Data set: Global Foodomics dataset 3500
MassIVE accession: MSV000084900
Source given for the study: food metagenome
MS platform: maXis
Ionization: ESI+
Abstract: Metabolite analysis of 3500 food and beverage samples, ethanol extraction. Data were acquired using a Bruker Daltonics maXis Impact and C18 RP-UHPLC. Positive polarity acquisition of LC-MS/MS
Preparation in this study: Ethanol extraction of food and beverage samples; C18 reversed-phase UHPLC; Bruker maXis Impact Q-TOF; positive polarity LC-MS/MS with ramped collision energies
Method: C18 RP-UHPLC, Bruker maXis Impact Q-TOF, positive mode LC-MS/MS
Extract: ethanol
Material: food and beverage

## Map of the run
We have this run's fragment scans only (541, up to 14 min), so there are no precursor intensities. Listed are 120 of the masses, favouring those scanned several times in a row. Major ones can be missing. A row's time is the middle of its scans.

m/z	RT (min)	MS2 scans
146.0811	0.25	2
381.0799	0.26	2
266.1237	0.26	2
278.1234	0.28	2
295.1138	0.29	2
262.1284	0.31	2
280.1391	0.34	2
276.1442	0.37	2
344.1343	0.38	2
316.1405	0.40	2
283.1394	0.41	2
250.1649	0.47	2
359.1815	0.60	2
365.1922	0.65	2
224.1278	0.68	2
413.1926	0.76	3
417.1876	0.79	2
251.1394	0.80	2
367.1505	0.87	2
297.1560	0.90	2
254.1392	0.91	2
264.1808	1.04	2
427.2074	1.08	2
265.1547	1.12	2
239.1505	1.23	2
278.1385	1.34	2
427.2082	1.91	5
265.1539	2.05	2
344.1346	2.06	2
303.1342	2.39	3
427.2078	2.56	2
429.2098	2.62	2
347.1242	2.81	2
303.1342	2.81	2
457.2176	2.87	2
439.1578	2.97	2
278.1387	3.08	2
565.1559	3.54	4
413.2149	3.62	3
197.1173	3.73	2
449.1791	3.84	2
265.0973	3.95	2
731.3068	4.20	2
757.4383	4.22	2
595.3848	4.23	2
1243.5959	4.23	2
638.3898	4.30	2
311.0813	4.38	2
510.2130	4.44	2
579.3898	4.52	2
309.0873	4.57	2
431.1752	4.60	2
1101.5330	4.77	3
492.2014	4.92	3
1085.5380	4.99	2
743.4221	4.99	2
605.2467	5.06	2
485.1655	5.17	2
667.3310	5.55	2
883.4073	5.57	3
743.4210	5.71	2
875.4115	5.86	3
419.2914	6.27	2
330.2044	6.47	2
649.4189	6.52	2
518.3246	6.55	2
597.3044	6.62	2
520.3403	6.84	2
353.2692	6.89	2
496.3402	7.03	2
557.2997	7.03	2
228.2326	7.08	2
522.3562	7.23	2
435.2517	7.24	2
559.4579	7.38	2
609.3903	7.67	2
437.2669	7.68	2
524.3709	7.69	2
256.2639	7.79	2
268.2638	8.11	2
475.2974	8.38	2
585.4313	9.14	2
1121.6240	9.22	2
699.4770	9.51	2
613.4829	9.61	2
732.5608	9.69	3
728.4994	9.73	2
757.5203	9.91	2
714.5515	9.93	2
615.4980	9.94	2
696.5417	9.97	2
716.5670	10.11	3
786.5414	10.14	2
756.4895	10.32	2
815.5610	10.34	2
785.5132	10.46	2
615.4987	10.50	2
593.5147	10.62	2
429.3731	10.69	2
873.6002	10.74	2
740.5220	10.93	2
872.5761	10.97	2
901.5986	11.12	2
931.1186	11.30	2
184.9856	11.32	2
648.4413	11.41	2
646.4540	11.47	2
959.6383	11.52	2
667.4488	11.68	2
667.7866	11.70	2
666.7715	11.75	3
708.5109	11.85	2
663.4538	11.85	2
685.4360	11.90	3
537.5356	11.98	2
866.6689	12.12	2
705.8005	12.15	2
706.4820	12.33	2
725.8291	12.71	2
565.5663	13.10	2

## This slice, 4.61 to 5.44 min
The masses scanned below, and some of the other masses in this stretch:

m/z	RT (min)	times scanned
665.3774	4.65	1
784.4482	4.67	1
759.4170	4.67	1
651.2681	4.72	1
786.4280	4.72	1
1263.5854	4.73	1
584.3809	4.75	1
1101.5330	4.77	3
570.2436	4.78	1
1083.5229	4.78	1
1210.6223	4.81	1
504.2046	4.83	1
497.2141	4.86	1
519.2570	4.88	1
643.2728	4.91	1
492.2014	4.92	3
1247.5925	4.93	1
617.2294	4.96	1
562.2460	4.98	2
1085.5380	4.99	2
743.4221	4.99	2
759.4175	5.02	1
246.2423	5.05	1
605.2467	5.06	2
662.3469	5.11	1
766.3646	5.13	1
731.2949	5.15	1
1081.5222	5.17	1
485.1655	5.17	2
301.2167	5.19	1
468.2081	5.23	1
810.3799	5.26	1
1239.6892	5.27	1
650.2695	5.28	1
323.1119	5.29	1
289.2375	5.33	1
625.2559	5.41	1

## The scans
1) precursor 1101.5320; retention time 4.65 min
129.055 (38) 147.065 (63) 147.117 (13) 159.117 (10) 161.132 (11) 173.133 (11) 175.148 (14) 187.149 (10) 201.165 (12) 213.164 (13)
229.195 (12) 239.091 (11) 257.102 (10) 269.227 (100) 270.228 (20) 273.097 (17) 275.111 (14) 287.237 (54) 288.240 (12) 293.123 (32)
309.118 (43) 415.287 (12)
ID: [M+H]+ of C50H84O26; a weak lead is C=CC(C)(CCC=C(CO)CCC=C(C)CCC=C(C)COC1OC(COC2OC(C)C(O)C(O)C2O)C(OC2OC(C)C(O)C(O)C2O)C(O)C1O)OC1OC(CO)C(OC2OC(CO)C(O)C(O)C2O)C(O)C1O or something close to it. Estimated probability 0.52. Likely class: Prenol lipids.
Fragment ions: 309.118: C12H21O9+; 293.123: C12H21O8+; 287.237: C20H31O+; 273.097: C12H17O7+; 269.227: C20H29+; 257.102: C12H17O6+; 239.091: C12H15O5+; 229.195: C17H25+; 213.164: C16H21+; 187.149: C14H19+; 175.148: C13H19+; 173.133: C13H17+; 161.132: C12H17+; 159.117: C12H15+; 147.117: C11H15+; 147.065: C6H11O4+; 129.055: C6H9O3+
Chance of each structure for C50H84O26 [M+H]+: 0.08 C=CC(C)(CCC=C(CO)CCC=C(C)CCC=C(C)COC1OC(COC2OC(C)C(O)C(O)C2O)C(OC2OC(C)C(O)C(O)C2O)C(O)C1O)OC1OC(CO)C(OC2OC(CO)C(O)C(O)C2O)C(O)C1O; 0.06 C=CC(C)(CCC=C(C)CCC=C(C)C(O)CC=C(C)COC1OC(COC2OC(C)C(O)C(O)C2O)C(OC2OC(C)C(O)C(O)C2O)C(O)C1O)OC1OC(CO)C(O)C(O)C1OC1OC(CO)C(O)C(O)C1O; 0.03 Capsianoside III, C=CC(C)(CCC=C(C)CCC=C(C)CCC=C(C)COC1OC(CO)C(O)C(O)C1OC1OC(COC2OC(C)C(O)C(O)C2O)C(O)C(O)C1O)OC1OC(CO)C(O)C(O)C1OC1OC(CO)C(O)C(O)C1O; 0.83 other

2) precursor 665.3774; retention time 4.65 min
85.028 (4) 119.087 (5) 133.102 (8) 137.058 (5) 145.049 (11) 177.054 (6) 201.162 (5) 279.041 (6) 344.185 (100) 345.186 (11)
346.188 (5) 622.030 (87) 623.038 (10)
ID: Ion formula probably C36H54N2NaO8+. This ion alone may not settle the call. Estimated probability 0.80.
Fragment ions: 344.185: C20H26NO4+; 177.054: C10H9O3+; 145.049: C6H9O4+; 133.102: C10H13+; 85.028: C4H5O2+

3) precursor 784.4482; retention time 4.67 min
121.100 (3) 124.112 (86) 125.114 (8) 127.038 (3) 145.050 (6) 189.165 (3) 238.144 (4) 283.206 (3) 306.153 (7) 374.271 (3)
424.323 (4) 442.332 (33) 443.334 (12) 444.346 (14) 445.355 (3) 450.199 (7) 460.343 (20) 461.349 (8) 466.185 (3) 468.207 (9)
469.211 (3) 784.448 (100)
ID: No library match. No formula scored well. Mass differences fit C12H20O10 to 460.343. By mass alone: 124.112 C8H14N+.

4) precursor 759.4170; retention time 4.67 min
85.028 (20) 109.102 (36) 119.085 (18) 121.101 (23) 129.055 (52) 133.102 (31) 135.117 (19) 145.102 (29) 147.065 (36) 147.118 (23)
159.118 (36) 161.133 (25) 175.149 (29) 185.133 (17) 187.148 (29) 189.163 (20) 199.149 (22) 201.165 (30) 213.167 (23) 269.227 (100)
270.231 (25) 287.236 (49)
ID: Ion C38H63O15+, likely [M+H]+ of C38H62O15; structure open. Estimated probability 0.81.
Fragment ions: 287.236: C20H31O+; 269.227: C20H29+; 199.149: C15H19+; 189.163: C14H21+; 187.148: C14H19+; 185.133: C14H17+; 161.133: C12H17+; 159.118: C12H15+; 147.118: C11H15+; 147.065: C6H11O4+; 135.117: C10H15+; 129.055: C6H9O3+; 121.101: C9H13+; 119.085: C9H11+; 85.028: C4H5O2+

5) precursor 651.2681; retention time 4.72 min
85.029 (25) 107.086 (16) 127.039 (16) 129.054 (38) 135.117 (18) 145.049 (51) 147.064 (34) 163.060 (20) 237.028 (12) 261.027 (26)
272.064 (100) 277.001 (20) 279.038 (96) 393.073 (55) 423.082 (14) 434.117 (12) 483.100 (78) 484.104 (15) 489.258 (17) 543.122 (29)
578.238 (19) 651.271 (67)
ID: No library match. No formula scored well. By mass alone: 135.117 C10H15+, 129.054 C6H9O3+, 127.039 C6H7O3+, 85.029 C4H5O2+.

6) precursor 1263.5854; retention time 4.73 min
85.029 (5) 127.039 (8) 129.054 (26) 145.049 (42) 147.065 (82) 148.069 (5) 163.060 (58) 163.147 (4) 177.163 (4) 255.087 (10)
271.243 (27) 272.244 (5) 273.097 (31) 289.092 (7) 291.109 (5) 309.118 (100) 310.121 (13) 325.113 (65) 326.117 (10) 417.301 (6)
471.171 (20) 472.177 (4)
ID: [M+H]+ of C56H94O31; a weak lead is C=CC(C)(CCC=C(C)CCC=C(C)CCC=C(C)COC1OC(COC2OC(C)C(O)C(O)C2O)C(O)C(O)C1OC1OC(CO)C(O)C(O)C1O)OC1OC(CO)C(OC2OC(CO)C(O)C(O)C2O)C(O)C1OC1OC(CO)C(O)C(O)C1O or something close to it. Estimated probability 0.51. Likely class: Prenol lipids.
Fragment ions: 471.171: C18H31O14+; 417.301: C26H41O4+; 325.113: C12H21O10+; 309.118: C12H21O9+; 289.092: C12H17O8+; 273.097: C12H17O7+; 271.243: C20H31+; 255.087: C12H15O6+; 163.060: C6H11O5+; 147.065: C6H11O4+; 145.049: C6H9O4+; 129.054: C6H9O3+; 127.039: C6H7O3+; 85.029: C4H5O2+

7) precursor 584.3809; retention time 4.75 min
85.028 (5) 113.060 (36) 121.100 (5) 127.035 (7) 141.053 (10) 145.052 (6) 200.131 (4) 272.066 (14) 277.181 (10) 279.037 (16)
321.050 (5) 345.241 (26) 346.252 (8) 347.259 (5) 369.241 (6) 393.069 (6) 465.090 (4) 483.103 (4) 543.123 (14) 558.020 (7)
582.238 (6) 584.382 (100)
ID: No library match. No formula scored well. By mass alone: 113.060 C6H9O2+, 85.028 C4H5O2+.

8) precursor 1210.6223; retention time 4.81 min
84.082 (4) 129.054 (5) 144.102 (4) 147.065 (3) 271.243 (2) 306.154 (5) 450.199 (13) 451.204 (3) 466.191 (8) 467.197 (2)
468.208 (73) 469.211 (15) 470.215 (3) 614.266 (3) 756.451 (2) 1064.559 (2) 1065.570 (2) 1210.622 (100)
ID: Ion formula probably C57H96NO26+. Estimated probability 0.54.
Fragment ions: 1210.622: C57H96NO26+ precursor; 468.208: C19H34NO12+; 466.191: C19H32NO12+; 450.199: C19H32NO11+; 306.154: C13H24NO7+; 147.065: C6H11O4+; 144.102: C7H14NO2+; 129.054: C6H9O3+; 84.082: C5H10N+

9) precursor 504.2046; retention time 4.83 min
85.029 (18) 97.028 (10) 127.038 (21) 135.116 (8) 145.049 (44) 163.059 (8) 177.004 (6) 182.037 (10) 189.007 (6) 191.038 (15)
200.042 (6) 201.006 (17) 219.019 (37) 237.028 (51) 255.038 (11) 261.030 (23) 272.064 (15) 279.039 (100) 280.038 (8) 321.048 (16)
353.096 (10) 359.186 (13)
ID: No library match. No formula scored well. By mass alone: 145.049 C6H9O4+, 97.028 C5H5O2+, 85.029 C4H5O2+.

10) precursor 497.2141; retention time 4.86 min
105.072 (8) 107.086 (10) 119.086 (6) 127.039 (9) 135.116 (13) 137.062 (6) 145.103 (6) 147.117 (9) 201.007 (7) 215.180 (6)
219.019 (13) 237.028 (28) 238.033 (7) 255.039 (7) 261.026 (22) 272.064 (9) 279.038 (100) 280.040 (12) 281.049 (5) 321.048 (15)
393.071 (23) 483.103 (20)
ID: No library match. No formula scored well. By mass alone: 147.117 C11H15+, 135.116 C10H15+, 127.039 C6H7O3+, 119.086 C9H11+, 107.086 C8H11+.

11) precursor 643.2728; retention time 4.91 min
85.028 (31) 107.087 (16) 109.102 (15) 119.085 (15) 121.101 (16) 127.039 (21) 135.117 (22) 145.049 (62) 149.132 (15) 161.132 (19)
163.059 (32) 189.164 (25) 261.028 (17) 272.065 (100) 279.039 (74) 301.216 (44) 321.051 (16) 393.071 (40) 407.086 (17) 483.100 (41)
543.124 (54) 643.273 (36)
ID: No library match. No formula scored well. By mass alone: 161.132 C12H17+, 149.132 C11H17+, 135.117 C10H15+, 127.039 C6H7O3+, 121.101 C9H13+, 119.085 C9H11+, 85.028 C4H5O2+.

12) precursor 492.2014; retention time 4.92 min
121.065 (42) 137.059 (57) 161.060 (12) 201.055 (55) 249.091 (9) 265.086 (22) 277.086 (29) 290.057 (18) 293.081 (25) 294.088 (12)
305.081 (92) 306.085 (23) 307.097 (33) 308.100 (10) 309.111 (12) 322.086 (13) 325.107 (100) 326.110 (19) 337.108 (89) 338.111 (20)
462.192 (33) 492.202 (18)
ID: [M+H]+ of C28H29NO7; best candidate, uncertain: COc1cc(C2Oc3c(OC)cc(C=CC(=O)NCCc4ccc(O)cc4)cc3C2CO)ccc1O. Estimated probability 0.53. Likely class: 2-arylbenzofuran flavonoids.
Fragment ions: 492.202: C28H30NO7+ precursor; 462.192: C27H28NO6+; 337.108: C20H17O5+; 325.107: C19H17O5+; 309.111: C19H17O4+; 307.097: C19H15O4+; 305.081: C19H13O4+; 294.088: C18H14O4+•; 293.081: C18H13O4+; 290.057: C18H10O4+•; 277.086: C18H13O3+; 265.086: C17H13O3+; 249.091: C17H13O2+; 201.055: C12H9O3+; 161.060: C10H9O2+; 137.059: C8H9O2+; 121.065: C8H9O+
Chance of each structure for C28H29NO7 [M+H]+: 0.53 COc1cc(C2Oc3c(OC)cc(C=CC(=O)NCCc4ccc(O)cc4)cc3C2CO)ccc1O; 0.47 other

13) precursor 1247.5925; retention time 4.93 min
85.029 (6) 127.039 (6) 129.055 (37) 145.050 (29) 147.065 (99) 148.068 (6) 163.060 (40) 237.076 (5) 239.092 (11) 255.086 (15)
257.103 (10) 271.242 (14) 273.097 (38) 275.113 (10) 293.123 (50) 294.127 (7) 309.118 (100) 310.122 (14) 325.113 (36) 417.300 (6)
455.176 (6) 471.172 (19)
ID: [M+H]+ of C56H94O30; a weak lead is C=CC(C)(CCC=C(C)CCC=C(C)CCC=C(C)COC1OC(COC2OC(C)C(O)C(O)C2O)C(OC2OC(C)C(OC3OC(CO)C(O)C(O)C3O)C(O)C2O)C(O)C1O)OC1OC(CO)C(O)C(O)C1OC1OC(CO)C(O)C(O)C1O or something close to it. Estimated probability 0.52.
Fragment ions: 471.172: C18H31O14+; 455.176: C18H31O13+; 417.300: C26H41O4+; 325.113: C12H21O10+; 309.118: C12H21O9+; 293.123: C12H21O8+; 275.113: C12H19O7+; 273.097: C12H17O7+; 271.242: C20H31+; 257.103: C12H17O6+; 255.086: C12H15O6+; 239.092: C12H15O5+; 237.076: C12H13O5+; 163.060: C6H11O5+; 147.065: C6H11O4+; 145.050: C6H9O4+; 129.055: C6H9O3+; 127.039: C6H7O3+; 85.029: C4H5O2+

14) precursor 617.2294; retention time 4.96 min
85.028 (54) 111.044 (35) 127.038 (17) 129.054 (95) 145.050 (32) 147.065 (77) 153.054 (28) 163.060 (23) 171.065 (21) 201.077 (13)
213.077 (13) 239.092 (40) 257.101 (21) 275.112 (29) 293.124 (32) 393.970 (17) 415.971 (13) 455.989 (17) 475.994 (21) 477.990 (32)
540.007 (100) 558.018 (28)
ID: Composition C24H41O18+; not identified further. Estimated probability 0.95.
Fragment ions: 275.112: C12H19O7+; 257.101: C12H17O6+; 239.092: C12H15O5+; 171.065: C8H11O4+; 163.060: C6H11O5+; 153.054: C8H9O3+; 147.065: C6H11O4+; 145.050: C6H9O4+; 129.054: C6H9O3+; 127.038: C6H7O3+; 111.044: C6H7O2+; 85.028: C4H5O2+

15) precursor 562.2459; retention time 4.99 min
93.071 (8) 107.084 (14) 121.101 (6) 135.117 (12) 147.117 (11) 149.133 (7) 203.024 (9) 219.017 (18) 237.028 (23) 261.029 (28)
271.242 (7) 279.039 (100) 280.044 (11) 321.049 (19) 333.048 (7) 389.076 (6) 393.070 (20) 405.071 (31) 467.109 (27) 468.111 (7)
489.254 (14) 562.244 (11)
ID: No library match. No formula scored well. By mass alone: 147.117 C11H15+, 135.117 C10H15+, 121.101 C9H13+.

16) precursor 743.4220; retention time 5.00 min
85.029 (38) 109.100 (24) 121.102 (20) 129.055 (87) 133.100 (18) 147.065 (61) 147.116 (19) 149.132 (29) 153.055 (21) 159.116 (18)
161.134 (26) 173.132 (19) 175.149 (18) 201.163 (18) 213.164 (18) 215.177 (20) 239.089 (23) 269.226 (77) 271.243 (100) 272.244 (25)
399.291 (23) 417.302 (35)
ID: Ion C38H63O14+, likely [M+H]+ of C38H62O14; structure open. Estimated probability 0.76. Likely class: Prenol lipids.
Fragment ions: 399.291: C26H39O3+; 269.226: C20H29+; 213.164: C16H21+; 201.163: C15H21+; 173.132: C13H17+; 159.116: C12H15+; 153.055: C8H9O3+; 149.132: C11H17+; 147.116: C11H15+; 147.065: C6H11O4+; 129.055: C6H9O3+; 109.100: C8H13+; 85.029: C4H5O2+

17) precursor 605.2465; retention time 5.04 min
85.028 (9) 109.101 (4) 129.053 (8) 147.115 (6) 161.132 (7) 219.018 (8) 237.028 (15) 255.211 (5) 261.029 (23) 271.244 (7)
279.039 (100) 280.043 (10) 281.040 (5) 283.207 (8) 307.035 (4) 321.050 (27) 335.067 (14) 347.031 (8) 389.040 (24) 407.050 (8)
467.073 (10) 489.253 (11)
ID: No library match. No formula scored well. By mass alone: 161.132 C12H17+, 85.028 C4H5O2+.

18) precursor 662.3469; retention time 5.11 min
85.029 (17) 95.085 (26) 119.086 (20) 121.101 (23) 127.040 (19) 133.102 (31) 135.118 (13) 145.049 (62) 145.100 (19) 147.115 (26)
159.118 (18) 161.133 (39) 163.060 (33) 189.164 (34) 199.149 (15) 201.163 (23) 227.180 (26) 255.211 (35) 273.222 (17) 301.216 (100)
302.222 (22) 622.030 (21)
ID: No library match. No formula scored well. By mass alone: 161.133 C12H17+, 121.101 C9H13+, 119.086 C9H11+, 95.085 C7H11+, 85.029 C4H5O2+.

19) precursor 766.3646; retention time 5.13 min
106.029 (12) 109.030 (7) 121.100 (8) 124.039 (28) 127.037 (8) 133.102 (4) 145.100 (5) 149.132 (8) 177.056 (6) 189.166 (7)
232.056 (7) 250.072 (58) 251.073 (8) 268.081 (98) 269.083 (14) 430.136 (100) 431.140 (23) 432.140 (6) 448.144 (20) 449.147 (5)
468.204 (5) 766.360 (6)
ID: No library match. No formula scored well. By mass alone: 149.132 C11H17+, 145.100 C11H13+, 124.039 C6H6NO2+.

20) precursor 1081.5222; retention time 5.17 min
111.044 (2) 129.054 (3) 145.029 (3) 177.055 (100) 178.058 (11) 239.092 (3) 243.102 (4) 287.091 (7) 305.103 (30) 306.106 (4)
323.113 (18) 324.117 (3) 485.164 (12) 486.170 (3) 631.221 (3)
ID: Ion C52H82NaO22+, likely [M+Na]+ of C52H82O22; structure open. This ion alone may not settle the call. Estimated probability 0.82.
Fragment ions: 323.113: C16H19O7+; 305.103: C16H17O6+; 287.091: C16H15O5+; 243.102: C15H15O3+; 177.055: C10H9O3+

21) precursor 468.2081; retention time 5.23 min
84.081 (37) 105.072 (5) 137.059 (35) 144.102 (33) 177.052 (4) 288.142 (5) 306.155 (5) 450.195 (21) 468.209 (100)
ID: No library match. No formula scored well. Mass differences fit C6H10O5 to 306.155, C12H20O10 to 144.102. By mass alone: 144.102 C7H14NO2+, 84.081 C5H10N+. Often a marker: 84.081 (lysine or pipecolate immonium); isomers are possible.

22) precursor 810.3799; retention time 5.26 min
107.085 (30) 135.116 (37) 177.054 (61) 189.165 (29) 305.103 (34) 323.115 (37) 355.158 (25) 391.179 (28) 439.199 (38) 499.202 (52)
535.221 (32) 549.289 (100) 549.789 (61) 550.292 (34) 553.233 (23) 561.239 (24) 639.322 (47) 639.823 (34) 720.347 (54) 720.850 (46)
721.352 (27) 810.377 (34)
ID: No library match. No formula scored well. By mass alone: 107.085 C8H11+.

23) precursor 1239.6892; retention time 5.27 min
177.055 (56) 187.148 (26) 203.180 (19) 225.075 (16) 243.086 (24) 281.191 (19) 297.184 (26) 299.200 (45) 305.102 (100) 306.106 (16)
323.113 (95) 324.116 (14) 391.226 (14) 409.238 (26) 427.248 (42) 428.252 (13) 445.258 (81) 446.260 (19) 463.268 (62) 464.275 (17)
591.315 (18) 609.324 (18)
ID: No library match. No formula scored well.

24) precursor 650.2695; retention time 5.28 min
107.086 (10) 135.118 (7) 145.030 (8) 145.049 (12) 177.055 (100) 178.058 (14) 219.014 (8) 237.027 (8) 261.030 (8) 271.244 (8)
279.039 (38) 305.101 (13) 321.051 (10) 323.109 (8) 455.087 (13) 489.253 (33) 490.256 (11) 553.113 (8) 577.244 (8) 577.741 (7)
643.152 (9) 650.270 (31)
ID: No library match. No formula scored well. By mass alone: 107.086 C8H11+.

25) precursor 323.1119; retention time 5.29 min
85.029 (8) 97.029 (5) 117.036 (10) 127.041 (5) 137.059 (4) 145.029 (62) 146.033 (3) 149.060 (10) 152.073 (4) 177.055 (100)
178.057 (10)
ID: [M+H-H2O]+ of C16H20O8; a weak lead is COc1cc(C=CC(=O)OC2C(C)OC(O)C(O)C2O)ccc1O or something close to it. Estimated probability 0.52. Likely class: Cinnamic acids and derivatives.
Fragment ions: 177.055: C10H9O3+; 149.060: C9H9O2+; 145.029: C9H5O2+; 85.029: C4H5O2+
Chance of each structure for C16H20O8 [M+H-H2O]+: 0.28 COc1cc(C=CC(=O)OC2C(C)OC(O)C(O)C2O)ccc1O; 0.06 COc1cc(C=CC(=O)OC2C(O)C(C)OC(O)C2O)ccc1O; 0.06 COc1cc(C=CC(=O)OC2C(O)OC(C)C(O)C2O)ccc1O; 0.60 other

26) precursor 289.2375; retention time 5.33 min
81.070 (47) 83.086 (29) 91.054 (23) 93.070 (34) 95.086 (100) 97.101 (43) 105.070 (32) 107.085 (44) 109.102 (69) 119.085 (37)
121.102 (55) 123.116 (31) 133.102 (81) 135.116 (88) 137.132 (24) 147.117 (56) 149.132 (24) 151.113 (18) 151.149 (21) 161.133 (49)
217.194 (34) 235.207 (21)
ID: Ion C16H33O4+, likely [M+H]+ of C16H32O4; structure open. Estimated probability 1.00.
Fragment ions: 151.113: C10H15O+; 149.132: C11H17+; 147.117: C11H15+; 137.132: C10H17+; 135.116: C10H15+; 133.102: C10H13+; 123.116: C9H15+; 121.102: C9H13+; 119.085: C9H11+; 109.102: C8H13+; 107.085: C8H11+; 105.070: C8H9+; 97.101: C7H13+; 95.086: C7H11+; 93.070: C7H9+; 91.054: C7H7+; 83.086: C6H11+; 81.070: C6H9+
Chance of each structure for C16H32O4 [M+H]+: 0.06 9,16-dihydroxy-palmitic acid, O=C(O)CCCCCCCC(O)CCCCCCCO; 0.05 10,16-dihydroxyhexadecanoic acid, O=C(O)CCCCCCCCC(O)CCCCCCO; 0.04 8,16-dihydroxyhexadecanoic acid, O=C(O)CCCCCCC(O)CCCCCCCCO; 0.85 other

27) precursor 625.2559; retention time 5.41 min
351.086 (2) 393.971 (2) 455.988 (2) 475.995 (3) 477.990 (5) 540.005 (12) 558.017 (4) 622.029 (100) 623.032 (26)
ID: Ion formula probably C36H37N2O8+. Much of the strong signal is not assigned to this ion.

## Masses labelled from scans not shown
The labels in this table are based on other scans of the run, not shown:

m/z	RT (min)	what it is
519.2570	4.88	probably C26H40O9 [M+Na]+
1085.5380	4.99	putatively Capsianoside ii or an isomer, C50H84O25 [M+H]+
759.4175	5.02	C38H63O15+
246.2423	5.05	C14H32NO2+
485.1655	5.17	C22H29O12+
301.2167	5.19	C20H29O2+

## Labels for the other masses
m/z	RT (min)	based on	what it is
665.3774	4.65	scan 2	tentatively C36H54N2NaO8+
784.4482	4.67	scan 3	unknown
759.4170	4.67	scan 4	probably C38H62O15 [M+H]+
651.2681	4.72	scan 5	unknown
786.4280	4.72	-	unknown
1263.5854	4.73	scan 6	tentatively C=CC(C)(CCC=C(C)CCC=C(C)CCC=C(C)COC1OC(COC2OC(C)C(O)C(O)C2O)C(O)C(O)C1OC1OC(CO)C(O)C(O)C1O)OC1OC(CO)C(OC2OC(CO)C(O)C(O)C2O)C(O)C1OC1OC(CO)C(O)C(O)C1O or an isomer, C56H94O31 [M+H]+
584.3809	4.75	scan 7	unknown
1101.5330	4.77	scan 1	tentatively C=CC(C)(CCC=C(CO)CCC=C(C)CCC=C(C)COC1OC(COC2OC(C)C(O)C(O)C2O)C(OC2OC(C)C(O)C(O)C2O)C(O)C1O)OC1OC(CO)C(OC2OC(CO)C(O)C(O)C2O)C(O)C1O or an isomer, C50H84O26 [M+H]+
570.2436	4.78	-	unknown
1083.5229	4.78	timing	probably [M+H-H2O]+ of the molecule that gives 1101.5330 (C50H84O26)
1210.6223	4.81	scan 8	tentatively C57H96NO26+
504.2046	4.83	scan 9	unknown
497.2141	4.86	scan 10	unknown
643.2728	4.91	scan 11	unknown
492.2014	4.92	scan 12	tentatively COc1cc(C2Oc3c(OC)cc(C=CC(=O)NCCc4ccc(O)cc4)cc3C2CO)ccc1O, C28H29NO7 [M+H]+
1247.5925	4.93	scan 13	tentatively C=CC(C)(CCC=C(C)CCC=C(C)CCC=C(C)COC1OC(COC2OC(C)C(O)C(O)C2O)C(OC2OC(C)C(OC3OC(CO)C(O)C(O)C3O)C(O)C2O)C(O)C1O)OC1OC(CO)C(O)C(O)C1OC1OC(CO)C(O)C(O)C1O or an isomer, C56H94O30 [M+H]+
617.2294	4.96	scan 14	C24H41O18+
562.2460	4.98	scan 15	unknown
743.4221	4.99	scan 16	probably C38H62O14 [M+H]+
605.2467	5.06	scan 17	unknown
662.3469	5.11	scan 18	unknown
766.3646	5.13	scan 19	unknown
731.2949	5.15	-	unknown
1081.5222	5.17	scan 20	probably C52H82O22 [M+Na]+
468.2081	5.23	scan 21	unknown
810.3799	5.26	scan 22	unknown
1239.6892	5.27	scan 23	unknown
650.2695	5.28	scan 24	unknown
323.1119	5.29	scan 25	tentatively COc1cc(C=CC(=O)OC2C(C)OC(O)C(O)C2O)ccc1O or an isomer, C16H20O8 [M+H-H2O]+
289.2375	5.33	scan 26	probably C16H32O4 [M+H]+
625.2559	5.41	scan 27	tentatively C36H37N2O8+ (the spectrum may be mixed)

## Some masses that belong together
- At 4.77 min, 2 masses probably come from one molecule, tentatively C=CC(C)(CCC=C(CO)CCC=C(C)CCC=C(C)COC1OC(COC2OC(C)C(O)C(O)C2O)C(OC2OC(C)C(O)C(O)C2O)C(O)C1O)OC1OC(CO)C(OC2OC(CO)C(O)C(O)C2O)C(O)C1O or an isomer (C50H84O26): 1101.5330 [M+H]+ and 1083.5229 [M+H-H2O]+.